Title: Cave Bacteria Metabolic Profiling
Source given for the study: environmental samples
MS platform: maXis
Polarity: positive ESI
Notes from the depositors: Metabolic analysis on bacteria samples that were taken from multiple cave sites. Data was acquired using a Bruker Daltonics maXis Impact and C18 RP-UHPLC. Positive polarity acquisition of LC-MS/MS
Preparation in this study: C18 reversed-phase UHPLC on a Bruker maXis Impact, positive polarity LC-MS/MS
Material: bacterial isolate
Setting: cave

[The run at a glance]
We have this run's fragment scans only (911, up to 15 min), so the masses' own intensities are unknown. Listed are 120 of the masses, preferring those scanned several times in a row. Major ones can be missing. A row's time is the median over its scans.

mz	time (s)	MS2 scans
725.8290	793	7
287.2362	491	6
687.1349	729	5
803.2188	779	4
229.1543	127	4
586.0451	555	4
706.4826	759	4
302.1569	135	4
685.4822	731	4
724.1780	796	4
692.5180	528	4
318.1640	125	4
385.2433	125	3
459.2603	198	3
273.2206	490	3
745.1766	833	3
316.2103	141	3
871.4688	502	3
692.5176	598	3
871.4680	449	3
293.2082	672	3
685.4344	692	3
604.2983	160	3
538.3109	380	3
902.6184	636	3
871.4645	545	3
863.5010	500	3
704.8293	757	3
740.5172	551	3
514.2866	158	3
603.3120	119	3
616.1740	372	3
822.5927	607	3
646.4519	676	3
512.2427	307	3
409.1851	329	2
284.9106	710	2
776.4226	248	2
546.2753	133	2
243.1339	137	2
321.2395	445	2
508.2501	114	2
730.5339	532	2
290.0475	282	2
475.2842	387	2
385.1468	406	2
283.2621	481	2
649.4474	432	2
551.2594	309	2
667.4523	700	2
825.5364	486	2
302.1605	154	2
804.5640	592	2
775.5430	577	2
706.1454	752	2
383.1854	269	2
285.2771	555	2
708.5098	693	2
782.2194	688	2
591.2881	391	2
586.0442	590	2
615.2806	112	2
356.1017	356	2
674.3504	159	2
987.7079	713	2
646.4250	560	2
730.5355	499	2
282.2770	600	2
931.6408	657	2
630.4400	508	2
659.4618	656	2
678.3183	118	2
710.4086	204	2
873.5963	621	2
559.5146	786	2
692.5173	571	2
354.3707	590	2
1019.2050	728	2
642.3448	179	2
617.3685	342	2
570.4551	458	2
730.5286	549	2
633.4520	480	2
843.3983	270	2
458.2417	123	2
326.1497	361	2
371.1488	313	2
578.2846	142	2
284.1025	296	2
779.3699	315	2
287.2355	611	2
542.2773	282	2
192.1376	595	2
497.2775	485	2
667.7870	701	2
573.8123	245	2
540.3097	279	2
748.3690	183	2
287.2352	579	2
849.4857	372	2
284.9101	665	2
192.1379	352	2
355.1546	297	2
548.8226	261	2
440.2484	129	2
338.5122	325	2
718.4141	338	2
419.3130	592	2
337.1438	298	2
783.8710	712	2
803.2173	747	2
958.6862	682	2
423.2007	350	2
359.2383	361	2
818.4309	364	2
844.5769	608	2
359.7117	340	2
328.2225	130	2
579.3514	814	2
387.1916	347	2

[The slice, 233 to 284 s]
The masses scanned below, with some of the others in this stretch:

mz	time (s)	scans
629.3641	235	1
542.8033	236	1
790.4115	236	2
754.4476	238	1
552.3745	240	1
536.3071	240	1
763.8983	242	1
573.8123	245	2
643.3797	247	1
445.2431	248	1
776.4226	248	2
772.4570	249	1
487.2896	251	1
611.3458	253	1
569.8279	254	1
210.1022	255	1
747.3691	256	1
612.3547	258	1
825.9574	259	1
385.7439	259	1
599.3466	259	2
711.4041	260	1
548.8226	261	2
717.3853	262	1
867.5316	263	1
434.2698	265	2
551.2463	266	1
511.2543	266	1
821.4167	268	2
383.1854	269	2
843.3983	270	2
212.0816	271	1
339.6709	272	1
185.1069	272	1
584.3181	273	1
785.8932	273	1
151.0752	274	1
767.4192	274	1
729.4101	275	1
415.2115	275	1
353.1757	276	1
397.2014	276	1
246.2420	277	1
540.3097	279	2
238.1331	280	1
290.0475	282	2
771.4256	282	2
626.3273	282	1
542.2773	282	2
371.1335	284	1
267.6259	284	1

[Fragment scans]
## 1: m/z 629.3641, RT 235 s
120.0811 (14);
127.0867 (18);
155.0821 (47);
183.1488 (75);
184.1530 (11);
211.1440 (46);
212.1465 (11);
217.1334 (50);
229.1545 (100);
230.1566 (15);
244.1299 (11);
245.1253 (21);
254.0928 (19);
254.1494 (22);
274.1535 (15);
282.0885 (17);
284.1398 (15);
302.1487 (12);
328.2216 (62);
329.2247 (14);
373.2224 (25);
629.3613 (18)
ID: Tentatively CCC(C)C(NC(=O)C1CCCN1C(=O)C(Cc1ccccc1)NC(=O)C1CCCN1C(=O)CN)C(=O)NC(C(=O)O)C(C)C or a related isomer (C32H48N6O7, [M+H]+). Estimated probability 0.51. Class: Polypeptides.
Fragment ions:
- 120.0811 = C8H10N+
- 127.0867 = C6H11N2O+
- 155.0821 = C7H11N2O2+
- 183.1488 = C10H19N2O+
- 211.1440 = C11H19N2O2+
- 217.1334 = C13H17N2O+
- 229.1545 = C11H21N2O3+
- 244.1299 = C10H18N3O4+
- 245.1253 = C9H17N4O4+
- 254.0928 = C14H12N3O2+
- 254.1494 = C12H20N3O3+
- 284.1398 = C16H18N3O2+
- 629.3613 = C32H49N6O7+ precursor
Chance of each structure for C32H48N6O7 [M+H]+:
- 33% CCC(C)C(NC(=O)C1CCCN1C(=O)C(Cc1ccccc1)NC(=O)C1CCCN1C(=O)CN)C(=O)NC(C(=O)O)C(C)C
- 4% CC(C)CC(NC(=O)C1CCCN1C(=O)C(Cc1ccccc1)NC(=O)C1CCCN1C(=O)CN)C(=O)NC(C(=O)O)C(C)C (in silico)
- 63% none of these

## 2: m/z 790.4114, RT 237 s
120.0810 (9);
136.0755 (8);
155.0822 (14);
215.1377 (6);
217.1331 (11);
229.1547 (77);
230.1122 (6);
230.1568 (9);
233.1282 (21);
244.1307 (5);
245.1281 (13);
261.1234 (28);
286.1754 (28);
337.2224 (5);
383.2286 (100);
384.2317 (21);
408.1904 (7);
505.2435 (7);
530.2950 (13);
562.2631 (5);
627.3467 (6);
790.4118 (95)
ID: [M+H]+ of C41H55N7O9; probably CCC(C)C(NC(=O)C1CCCN1C(=O)CNC(=O)C1CCCN1C(=O)C(Cc1ccccc1)NC(=O)C1CCCN1C(=O)C(N)Cc1ccc(O)cc1)C(=O)O or a near isomer. Estimated probability 0.72.
Fragment ions:
- 120.0810 = C8H10N+
- 136.0755 = C8H10NO+
- 155.0822 = C7H11N2O2+
- 217.1331 = C13H17N2O+
- 229.1547 = C11H21N2O3+
- 233.1282 = C13H17N2O2+
- 245.1281 = C14H17N2O2+
- 261.1234 = C14H17N2O3+
- 790.4118 = C41H56N7O9+ precursor

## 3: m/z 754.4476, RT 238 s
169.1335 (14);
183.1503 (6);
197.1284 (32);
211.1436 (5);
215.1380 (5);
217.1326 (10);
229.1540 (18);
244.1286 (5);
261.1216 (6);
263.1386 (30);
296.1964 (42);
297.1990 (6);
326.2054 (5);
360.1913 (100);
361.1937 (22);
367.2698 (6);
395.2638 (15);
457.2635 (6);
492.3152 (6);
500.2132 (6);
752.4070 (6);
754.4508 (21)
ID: Likely formula C39H59N7O8 ([M+H]+, ion C39H60N7O8+). Estimated probability 0.87. Class: Polypeptides.
Fragment ions:
- 169.1335 = C9H17N2O+
- 183.1503 = C10H19N2O+
- 197.1284 = C10H17N2O2+
- 211.1436 = C11H19N2O2+
- 215.1380 = C10H19N2O3+
- 217.1326 = C13H17N2O+
- 229.1540 = C11H21N2O3+
- 263.1386 = C14H19N2O3+
- 500.2132 = C24H30N5O7+
- 754.4508 = C39H60N7O8+ precursor
Chance of each structure for C39H59N7O8 [M+H]+:
- 12% CC(C)C(N)C(=O)N1CCCC1C(=O)NC(C(=O)NC(C(=O)N1CCCC1C(=O)N1CCCC1C(=O)NC(Cc1ccccc1)C(=O)O)C(C)C)C(C)C (in silico)
- 88% none of these

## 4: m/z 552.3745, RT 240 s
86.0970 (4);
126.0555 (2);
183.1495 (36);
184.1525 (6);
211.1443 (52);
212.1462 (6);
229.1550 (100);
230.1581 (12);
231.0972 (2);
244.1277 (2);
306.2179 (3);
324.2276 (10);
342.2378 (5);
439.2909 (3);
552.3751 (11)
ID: Likely formula C28H49N5O6 ([M+H]+, ion C28H50N5O6+). Estimated probability 0.98. Class: Carboxylic acids and derivatives.
Fragment ions:
- 86.0970 = C5H12N+
- 183.1495 = C10H19N2O+
- 211.1443 = C11H19N2O2+
- 229.1550 = C11H21N2O3+
- 552.3751 = C28H50N5O6+ precursor
Chance of each structure for C28H49N5O6 [M+H]+:
- 33% CC(C)CC(N)C(=O)N1CCCC1C(=O)NC(CC(C)C)C(=O)N1CCCC1C(=O)NC(CC(C)C)C(=O)O
- 10% CCC(C)C(N)C(=O)N1CCCC1C(=O)NC(C(=O)N1CCCC1C(=O)NC(C(=O)O)C(C)CC)C(C)CC (in silico)
- 57% none of these

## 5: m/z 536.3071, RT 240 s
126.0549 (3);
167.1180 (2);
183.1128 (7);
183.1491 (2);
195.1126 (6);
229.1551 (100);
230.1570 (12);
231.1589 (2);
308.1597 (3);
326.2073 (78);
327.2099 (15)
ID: Likely formula C26H41N5O7 ([M+H]+, ion C26H42N5O7+). Estimated probability 1.00. Class: Polypeptides.
Fragment ions:
- 183.1128 = C9H15N2O2+
- 195.1126 = C10H15N2O2+
- 229.1551 = C11H21N2O3+
Chance of each structure for C26H41N5O7 [M+H]+:
- 10% CCC(C)C(NC(=O)C1CCCN1C(=O)C1CCCN1C(=O)C(NC(=O)C1CCC(=O)N1)C(C)C)C(=O)O (in silico)
- 6% CC(C)CC(NC(=O)C1CCCN1C(=O)C1CCCN1C(=O)C(NC(=O)C1CCC(=O)N1)C(C)C)C(=O)O (in silico)
- 84% none of these

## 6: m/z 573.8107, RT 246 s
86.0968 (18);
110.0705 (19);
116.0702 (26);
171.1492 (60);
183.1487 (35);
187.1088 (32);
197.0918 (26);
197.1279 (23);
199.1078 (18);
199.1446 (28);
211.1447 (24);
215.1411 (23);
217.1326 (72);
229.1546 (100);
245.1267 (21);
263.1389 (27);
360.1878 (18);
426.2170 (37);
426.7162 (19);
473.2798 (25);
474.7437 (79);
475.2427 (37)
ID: Small ions: 116.0702 C5H10NO2+, 86.0968 C5H12N+.

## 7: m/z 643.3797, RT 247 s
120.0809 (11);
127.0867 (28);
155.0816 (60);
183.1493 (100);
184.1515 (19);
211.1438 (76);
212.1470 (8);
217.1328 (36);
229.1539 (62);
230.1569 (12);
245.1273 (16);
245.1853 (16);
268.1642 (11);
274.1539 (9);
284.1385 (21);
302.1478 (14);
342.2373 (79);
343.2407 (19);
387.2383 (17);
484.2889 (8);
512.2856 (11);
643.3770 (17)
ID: Likely formula C33H50N6O7 ([M+H]+, ion C33H51N6O7+). Estimated probability 0.89. Class: Polypeptides.
Fragment ions:
- 120.0809 = C8H10N+
- 127.0867 = C6H11N2O+
- 155.0816 = C7H11N2O2+
- 183.1493 = C10H19N2O+
- 211.1438 = C11H19N2O2+
- 217.1328 = C13H17N2O+
- 229.1539 = C11H21N2O3+
- 245.1853 = C12H25N2O3+
- 643.3770 = C33H51N6O7+ precursor
Chance of each structure for C33H50N6O7 [M+H]+:
- 14% CCC(C)C(NC(=O)C1CCCN1C(=O)C(Cc1ccccc1)NC(=O)C1CCCN1C(=O)CN)C(=O)NC(CC(C)C)C(=O)O
- 9% CCC(C)C(NC(=O)C(NC(=O)C1CCCN1C(=O)C(Cc1ccccc1)NC(=O)C1CCCN1C(=O)CN)C(C)CC)C(=O)O
- 4% CC(C)CC(NC(=O)C(CC(C)C)NC(=O)C1CCCN1C(=O)C(Cc1ccccc1)NC(=O)C1CCCN1C(=O)CN)C(=O)O (in silico)
- 73% none of these

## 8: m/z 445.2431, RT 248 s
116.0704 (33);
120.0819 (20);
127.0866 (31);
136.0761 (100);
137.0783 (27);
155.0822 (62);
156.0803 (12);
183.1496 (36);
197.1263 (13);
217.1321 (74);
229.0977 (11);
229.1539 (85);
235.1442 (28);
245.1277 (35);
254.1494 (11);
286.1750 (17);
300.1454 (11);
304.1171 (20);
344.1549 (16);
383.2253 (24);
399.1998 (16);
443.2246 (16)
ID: Losses from the precursor: C2H6O to 399.1998. Small ions: 116.0704 C5H10NO2+.

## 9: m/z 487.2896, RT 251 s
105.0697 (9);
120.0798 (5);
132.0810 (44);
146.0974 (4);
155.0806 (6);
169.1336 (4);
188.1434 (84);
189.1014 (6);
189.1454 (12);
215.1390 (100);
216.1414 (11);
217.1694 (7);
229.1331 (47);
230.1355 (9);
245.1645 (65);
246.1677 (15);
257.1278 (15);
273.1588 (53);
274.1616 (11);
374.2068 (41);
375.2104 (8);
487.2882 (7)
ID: Likely formula C26H38N4O5 ([M+H]+, ion C26H39N4O5+). Estimated probability 0.77.
Fragment ions:
- 105.0697 = C8H9+
- 120.0798 = C8H10N+
- 132.0810 = C9H10N+
- 146.0974 = C10H12N+
- 155.0806 = C7H11N2O2+
- 169.1336 = C9H17N2O+
- 188.1434 = C13H18N+
- 189.1014 = C11H13N2O+
- 215.1390 = C10H19N2O3+
- 217.1694 = C14H21N2+
- 229.1331 = C14H17N2O+
- 245.1645 = C15H21N2O+
- 257.1278 = C15H17N2O2+
- 374.2068 = C20H28N3O4+
- 487.2882 = C26H39N4O5+ precursor

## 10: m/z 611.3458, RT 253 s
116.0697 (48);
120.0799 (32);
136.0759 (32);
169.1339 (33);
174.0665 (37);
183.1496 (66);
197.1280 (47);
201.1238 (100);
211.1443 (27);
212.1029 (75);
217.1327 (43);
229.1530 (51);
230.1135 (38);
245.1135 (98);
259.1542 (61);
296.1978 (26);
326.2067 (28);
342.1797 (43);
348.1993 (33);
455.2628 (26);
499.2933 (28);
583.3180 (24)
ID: Losses from the precursor: C2H4 to 583.3180. Small ions: 116.0697 C5H10NO2+.

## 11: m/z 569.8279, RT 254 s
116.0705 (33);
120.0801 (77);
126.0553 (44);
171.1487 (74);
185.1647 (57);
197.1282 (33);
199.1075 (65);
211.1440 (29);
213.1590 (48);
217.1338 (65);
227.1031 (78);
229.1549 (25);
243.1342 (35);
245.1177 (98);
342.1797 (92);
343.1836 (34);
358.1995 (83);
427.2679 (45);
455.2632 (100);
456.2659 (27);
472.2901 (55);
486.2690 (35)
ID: Small ions: 116.0705 C5H10NO2+.

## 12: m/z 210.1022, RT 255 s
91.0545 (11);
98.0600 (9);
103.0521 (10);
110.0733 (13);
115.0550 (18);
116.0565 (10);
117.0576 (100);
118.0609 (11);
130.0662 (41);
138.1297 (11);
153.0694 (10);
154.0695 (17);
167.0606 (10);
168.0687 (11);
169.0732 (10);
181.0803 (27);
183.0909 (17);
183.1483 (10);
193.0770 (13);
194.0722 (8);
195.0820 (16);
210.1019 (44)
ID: Tentative composition C13H12N3+. Estimated probability 0.60.
Fragment ions:
- 91.0545 = C7H7+
- 115.0550 = C9H7+ loss of C4H5N3
- 130.0662 = C9H8N+ loss of C4H4N2
- 153.0694 = C12H9+ loss of CH3N3
- 167.0606 = C11H7N2+ loss of C2H5N
- 183.0909 = C12H11N2+ loss of HCN
- 193.0770 = C13H9N2+ loss of NH3
- 194.0722 = C12H8N3+ loss of CH4
- 210.1019 = C13H12N3+ precursor

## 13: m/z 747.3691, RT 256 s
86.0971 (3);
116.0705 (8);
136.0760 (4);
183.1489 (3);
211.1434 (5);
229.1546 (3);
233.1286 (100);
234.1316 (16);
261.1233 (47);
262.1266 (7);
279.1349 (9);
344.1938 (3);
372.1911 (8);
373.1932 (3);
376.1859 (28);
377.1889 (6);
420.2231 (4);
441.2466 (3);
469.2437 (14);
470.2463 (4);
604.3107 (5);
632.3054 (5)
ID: Likely formula C39H50N6O9 ([M+H]+, ion C39H51N6O9+). Estimated probability 0.96. Class: Polypeptides.
Fragment ions:
- 116.0705 = C5H10NO2+
- 211.1434 = C11H19N2O2+
- 233.1286 = C13H17N2O2+
- 261.1233 = C14H17N2O3+
- 632.3054 = C34H42N5O7+

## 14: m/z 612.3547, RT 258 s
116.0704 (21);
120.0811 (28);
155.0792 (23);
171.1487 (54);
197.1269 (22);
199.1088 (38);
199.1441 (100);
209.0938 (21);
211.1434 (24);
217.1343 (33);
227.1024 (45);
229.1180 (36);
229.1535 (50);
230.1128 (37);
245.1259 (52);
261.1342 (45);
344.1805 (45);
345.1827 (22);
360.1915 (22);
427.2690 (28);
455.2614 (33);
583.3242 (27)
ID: Small ions: 116.0704 C5H10NO2+.

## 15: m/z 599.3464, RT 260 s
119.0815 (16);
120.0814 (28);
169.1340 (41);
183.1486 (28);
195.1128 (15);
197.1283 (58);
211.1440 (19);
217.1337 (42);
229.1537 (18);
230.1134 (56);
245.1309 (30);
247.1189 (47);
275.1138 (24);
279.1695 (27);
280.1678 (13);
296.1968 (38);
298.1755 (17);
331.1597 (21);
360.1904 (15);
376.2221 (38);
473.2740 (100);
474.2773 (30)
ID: No confident match or formula.

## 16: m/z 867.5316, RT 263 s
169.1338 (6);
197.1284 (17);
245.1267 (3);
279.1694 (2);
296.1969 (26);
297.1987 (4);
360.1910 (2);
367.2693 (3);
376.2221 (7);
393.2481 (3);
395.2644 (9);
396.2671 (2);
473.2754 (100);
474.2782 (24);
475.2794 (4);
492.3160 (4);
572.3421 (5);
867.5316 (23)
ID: Likely formula C45H70N8O9 ([M+H]+, ion C45H71N8O9+). Estimated probability 0.81.
Fragment ions:
- 169.1338 = C9H17N2O+
- 197.1284 = C10H17N2O2+
- 296.1969 = C15H26N3O3+
- 867.5316 = C45H71N8O9+ precursor

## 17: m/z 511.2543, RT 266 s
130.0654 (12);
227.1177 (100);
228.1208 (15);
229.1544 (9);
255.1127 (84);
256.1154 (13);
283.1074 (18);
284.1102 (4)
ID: Likely formula C27H34N4O6 ([M+H]+, ion C27H35N4O6+). Estimated probability 0.96.
Fragment ions:
- 130.0654 = C9H8N+
- 227.1177 = C14H15N2O+
- 229.1544 = C11H21N2O3+
- 255.1127 = C15H15N2O2+
- 283.1074 = C16H15N2O3+

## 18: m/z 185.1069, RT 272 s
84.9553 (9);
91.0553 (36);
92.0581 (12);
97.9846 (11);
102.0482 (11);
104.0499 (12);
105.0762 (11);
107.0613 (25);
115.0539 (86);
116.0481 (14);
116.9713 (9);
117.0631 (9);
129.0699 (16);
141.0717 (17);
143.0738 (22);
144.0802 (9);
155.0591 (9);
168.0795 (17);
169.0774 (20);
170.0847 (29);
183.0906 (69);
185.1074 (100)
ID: Likely formula C12H12N2 ([M+H]+, ion C12H13N2+). Estimated probability 0.92.
Fragment ions:
- 91.0553 = C7H7+ loss of C5H6N2
- 104.0499 = C7H6N+ loss of C5H7N
- 107.0613 = C6H7N2+ loss of C6H6
- 115.0539 = C9H7+ loss of C3H6N2
- 116.0481 = C8H6N+ loss of C4H7N
- 129.0699 = C10H9+ loss of C2H4N2
- 141.0717 = C11H9+ loss of CH4N2
- 144.0802 = C10H10N+ loss of C2H3N
- 155.0591 = C10H7N2+ loss of C2H6
- 168.0795 = C12H10N+ loss of NH3
- 169.0774 = C11H9N2+ loss of CH4
- 185.1074 = C12H13N2+ precursor
Chance of each structure for C12H12N2 [M+H]+:
- 4% 2-benzyl-5-methylpyrazine, Cc1cnc(Cc2ccccc2)cn1
- 4% 2-benzyl-3-methylpyrazine, Cc1nccnc1Cc1ccccc1
- 3% 2,3-dimethyl-5-phenylpyrazine, Cc1ncc(-c2ccccc2)nc1C
- 89% none of these

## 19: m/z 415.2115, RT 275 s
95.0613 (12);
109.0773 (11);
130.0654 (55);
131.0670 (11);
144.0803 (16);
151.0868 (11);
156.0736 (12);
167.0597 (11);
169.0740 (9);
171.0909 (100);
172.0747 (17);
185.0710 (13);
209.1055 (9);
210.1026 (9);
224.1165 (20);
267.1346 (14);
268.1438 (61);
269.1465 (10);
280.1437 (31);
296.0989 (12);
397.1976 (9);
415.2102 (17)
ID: Small ions: 109.0773 C6H9N2+, 95.0613 C5H7N2+.

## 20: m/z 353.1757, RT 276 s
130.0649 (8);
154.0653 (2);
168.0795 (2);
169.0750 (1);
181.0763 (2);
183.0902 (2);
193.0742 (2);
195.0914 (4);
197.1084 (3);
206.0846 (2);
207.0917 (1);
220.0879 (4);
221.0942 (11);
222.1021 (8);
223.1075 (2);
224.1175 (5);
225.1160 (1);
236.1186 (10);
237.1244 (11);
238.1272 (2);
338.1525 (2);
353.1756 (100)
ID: Likely formula C23H20N4 ([M+H]+, ion C23H21N4+). Estimated probability 0.78.
Fragment ions:
- 130.0649 = C9H8N+
- 154.0653 = C11H8N+
- 168.0795 = C12H10N+
- 169.0750 = C11H9N2+
- 181.0763 = C12H9N2+
- 183.0902 = C12H11N2+
- 193.0742 = C13H9N2+
- 195.0914 = C13H11N2+
- 197.1084 = C13H13N2+
- 207.0917 = C14H11N2+
- 220.0879 = C14H10N3+
- 222.1021 = C14H12N3+
- 224.1175 = C14H14N3+
- 225.1160 = C13H13N4+
- 236.1186 = C15H14N3+
- 353.1756 = C23H21N4+ precursor

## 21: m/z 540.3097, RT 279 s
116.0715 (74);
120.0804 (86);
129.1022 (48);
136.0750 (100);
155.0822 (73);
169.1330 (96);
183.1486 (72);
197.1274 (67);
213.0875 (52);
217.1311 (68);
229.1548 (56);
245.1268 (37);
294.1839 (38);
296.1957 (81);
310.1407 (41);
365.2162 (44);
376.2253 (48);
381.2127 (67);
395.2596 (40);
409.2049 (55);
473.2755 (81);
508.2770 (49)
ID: Small ions: 116.0715 C5H10NO2+.

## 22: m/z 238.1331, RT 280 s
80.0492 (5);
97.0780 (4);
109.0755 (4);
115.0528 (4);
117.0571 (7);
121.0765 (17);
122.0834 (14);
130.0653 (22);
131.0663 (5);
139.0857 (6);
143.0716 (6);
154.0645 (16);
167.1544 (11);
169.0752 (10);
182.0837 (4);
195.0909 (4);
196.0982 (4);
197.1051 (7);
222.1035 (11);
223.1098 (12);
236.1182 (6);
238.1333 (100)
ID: Ion formula C15H16N3+; adduct and structure open. Estimated probability 1.00.
Fragment ions:
- 80.0492 = C5H6N+
- 97.0780 = C5H9N2+
- 109.0755 = C6H9N2+
- 115.0528 = C9H7+
- 121.0765 = C7H9N2+
- 130.0653 = C9H8N+
- 154.0645 = C11H8N+ loss of C4H8N2
- 169.0752 = C11H9N2+ loss of C4H7N
- 195.0909 = C13H11N2+ loss of C2H5N
- 197.1051 = C13H13N2+ loss of C2H3N
- 222.1035 = C14H12N3+ loss of CH4
- 238.1333 = C15H16N3+ precursor

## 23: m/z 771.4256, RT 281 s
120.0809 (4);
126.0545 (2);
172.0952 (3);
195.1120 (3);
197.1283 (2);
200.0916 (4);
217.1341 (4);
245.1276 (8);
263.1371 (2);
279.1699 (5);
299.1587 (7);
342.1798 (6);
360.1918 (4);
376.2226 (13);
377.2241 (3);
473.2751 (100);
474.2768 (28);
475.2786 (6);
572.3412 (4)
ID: Tentative composition C39H59N6O10+. Estimated probability 0.65.
Fragment ions:
- 120.0809 = C8H10N+
- 245.1276 = C14H17N2O2+
- 279.1699 = C15H23N2O3+

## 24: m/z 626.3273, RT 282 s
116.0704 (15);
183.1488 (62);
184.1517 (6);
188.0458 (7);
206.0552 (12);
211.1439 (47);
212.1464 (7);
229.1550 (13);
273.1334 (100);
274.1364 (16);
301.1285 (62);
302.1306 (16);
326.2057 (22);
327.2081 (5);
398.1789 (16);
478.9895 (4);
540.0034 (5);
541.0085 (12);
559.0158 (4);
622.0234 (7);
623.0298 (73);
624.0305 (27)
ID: Likely formula C31H43N7O7 ([M+H]+, ion C31H44N7O7+). Estimated probability 0.94.
Fragment ions:
- 116.0704 = C5H10NO2+
- 183.1488 = C10H19N2O+
- 188.0458 = C9H6N3O2+
- 206.0552 = C9H8N3O3+
- 211.1439 = C11H19N2O2+
- 229.1550 = C11H21N2O3+

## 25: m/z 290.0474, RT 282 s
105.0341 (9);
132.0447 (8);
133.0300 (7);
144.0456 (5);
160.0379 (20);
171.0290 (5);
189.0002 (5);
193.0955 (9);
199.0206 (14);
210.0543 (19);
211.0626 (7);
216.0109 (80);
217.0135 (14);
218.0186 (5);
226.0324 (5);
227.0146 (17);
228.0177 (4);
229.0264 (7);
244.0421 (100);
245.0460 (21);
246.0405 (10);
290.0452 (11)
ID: Likely formula C14H11NO4S ([M+H]+, ion C14H12NO4S+). Estimated probability 0.97. Class: Naphthalenes.
Fragment ions:
- 105.0341 = C7H5O+
- 132.0447 = C8H6NO+
- 144.0456 = C9H6NO+
- 160.0379 = C9H6NO2+
- 199.0206 = C12H7OS+ loss of C2H5NO3
- 210.0543 = C13H8NO2+ loss of CH4O2S
- 216.0109 = C11H6NO2S+ loss of C3H6O2
- 226.0324 = C13H8NOS+ loss of CH2O2 + H2O
- 227.0146 = C13H7O2S+ loss of CH5NO2
- 244.0421 = C13H10NO2S+ loss of CH2O2
- 290.0452 = C14H12NO4S+ precursor
Chance of each structure for C14H11NO4S [M+H]+:
- 20% O=C1C2=C(SCCC(C(=O)O)N2)C(=O)c2ccccc21 (in silico)
- 80% none of these

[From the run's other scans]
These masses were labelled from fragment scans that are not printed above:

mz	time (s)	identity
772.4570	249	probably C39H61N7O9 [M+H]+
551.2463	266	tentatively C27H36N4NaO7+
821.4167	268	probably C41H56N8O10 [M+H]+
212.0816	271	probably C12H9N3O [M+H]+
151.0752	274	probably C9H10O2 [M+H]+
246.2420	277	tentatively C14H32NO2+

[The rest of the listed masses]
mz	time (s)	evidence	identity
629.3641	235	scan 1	tentatively CCC(C)C(NC(=O)C1CCCN1C(=O)C(Cc1ccccc1)NC(=O)C1CCCN1C(=O)CN)C(=O)NC(C(=O)O)C(C)C or an isomer, C32H48N6O7 [M+H]+
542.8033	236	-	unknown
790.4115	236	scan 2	likely CCC(C)C(NC(=O)C1CCCN1C(=O)CNC(=O)C1CCCN1C(=O)C(Cc1ccccc1)NC(=O)C1CCCN1C(=O)C(N)Cc1ccc(O)cc1)C(=O)O or an isomer, C41H55N7O9 [M+H]+
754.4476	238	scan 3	probably C39H59N7O8 [M+H]+
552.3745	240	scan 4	probably C28H49N5O6 [M+H]+
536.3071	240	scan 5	probably C26H41N5O7 [M+H]+
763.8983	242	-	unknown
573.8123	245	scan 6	unknown
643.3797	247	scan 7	probably C33H50N6O7 [M+H]+
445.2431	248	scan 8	unknown
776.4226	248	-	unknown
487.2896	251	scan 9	probably C26H38N4O5 [M+H]+
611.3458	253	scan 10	unknown
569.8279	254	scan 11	unknown
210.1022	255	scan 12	tentatively C13H12N3+
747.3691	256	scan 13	probably C39H50N6O9 [M+H]+
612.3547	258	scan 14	unknown
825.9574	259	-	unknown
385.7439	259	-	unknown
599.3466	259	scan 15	unknown
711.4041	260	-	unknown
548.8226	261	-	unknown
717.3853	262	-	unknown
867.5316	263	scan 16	probably C45H70N8O9 [M+H]+
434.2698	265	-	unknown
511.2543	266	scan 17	probably C27H34N4O6 [M+H]+
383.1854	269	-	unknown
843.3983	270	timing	probably [M+Na]+ of the molecule that gives 821.4167 (C41H56N8O10)
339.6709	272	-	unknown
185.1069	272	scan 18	probably C12H12N2 [M+H]+
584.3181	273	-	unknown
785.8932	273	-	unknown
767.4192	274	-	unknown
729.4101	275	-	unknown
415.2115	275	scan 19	unknown
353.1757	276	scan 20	probably C23H20N4 [M+H]+
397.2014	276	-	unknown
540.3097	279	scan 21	unknown
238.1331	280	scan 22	C15H16N3+
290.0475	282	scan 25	probably C14H11NO4S [M+H]+
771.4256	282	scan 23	tentatively C39H59N6O10+
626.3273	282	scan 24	probably C31H43N7O7 [M+H]+
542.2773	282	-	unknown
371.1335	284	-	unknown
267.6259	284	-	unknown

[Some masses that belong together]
- At 268 s, 2 masses probably come from one molecule, C41H56N8O10: 821.4167 [M+H]+ and 843.3983 [M+Na]+.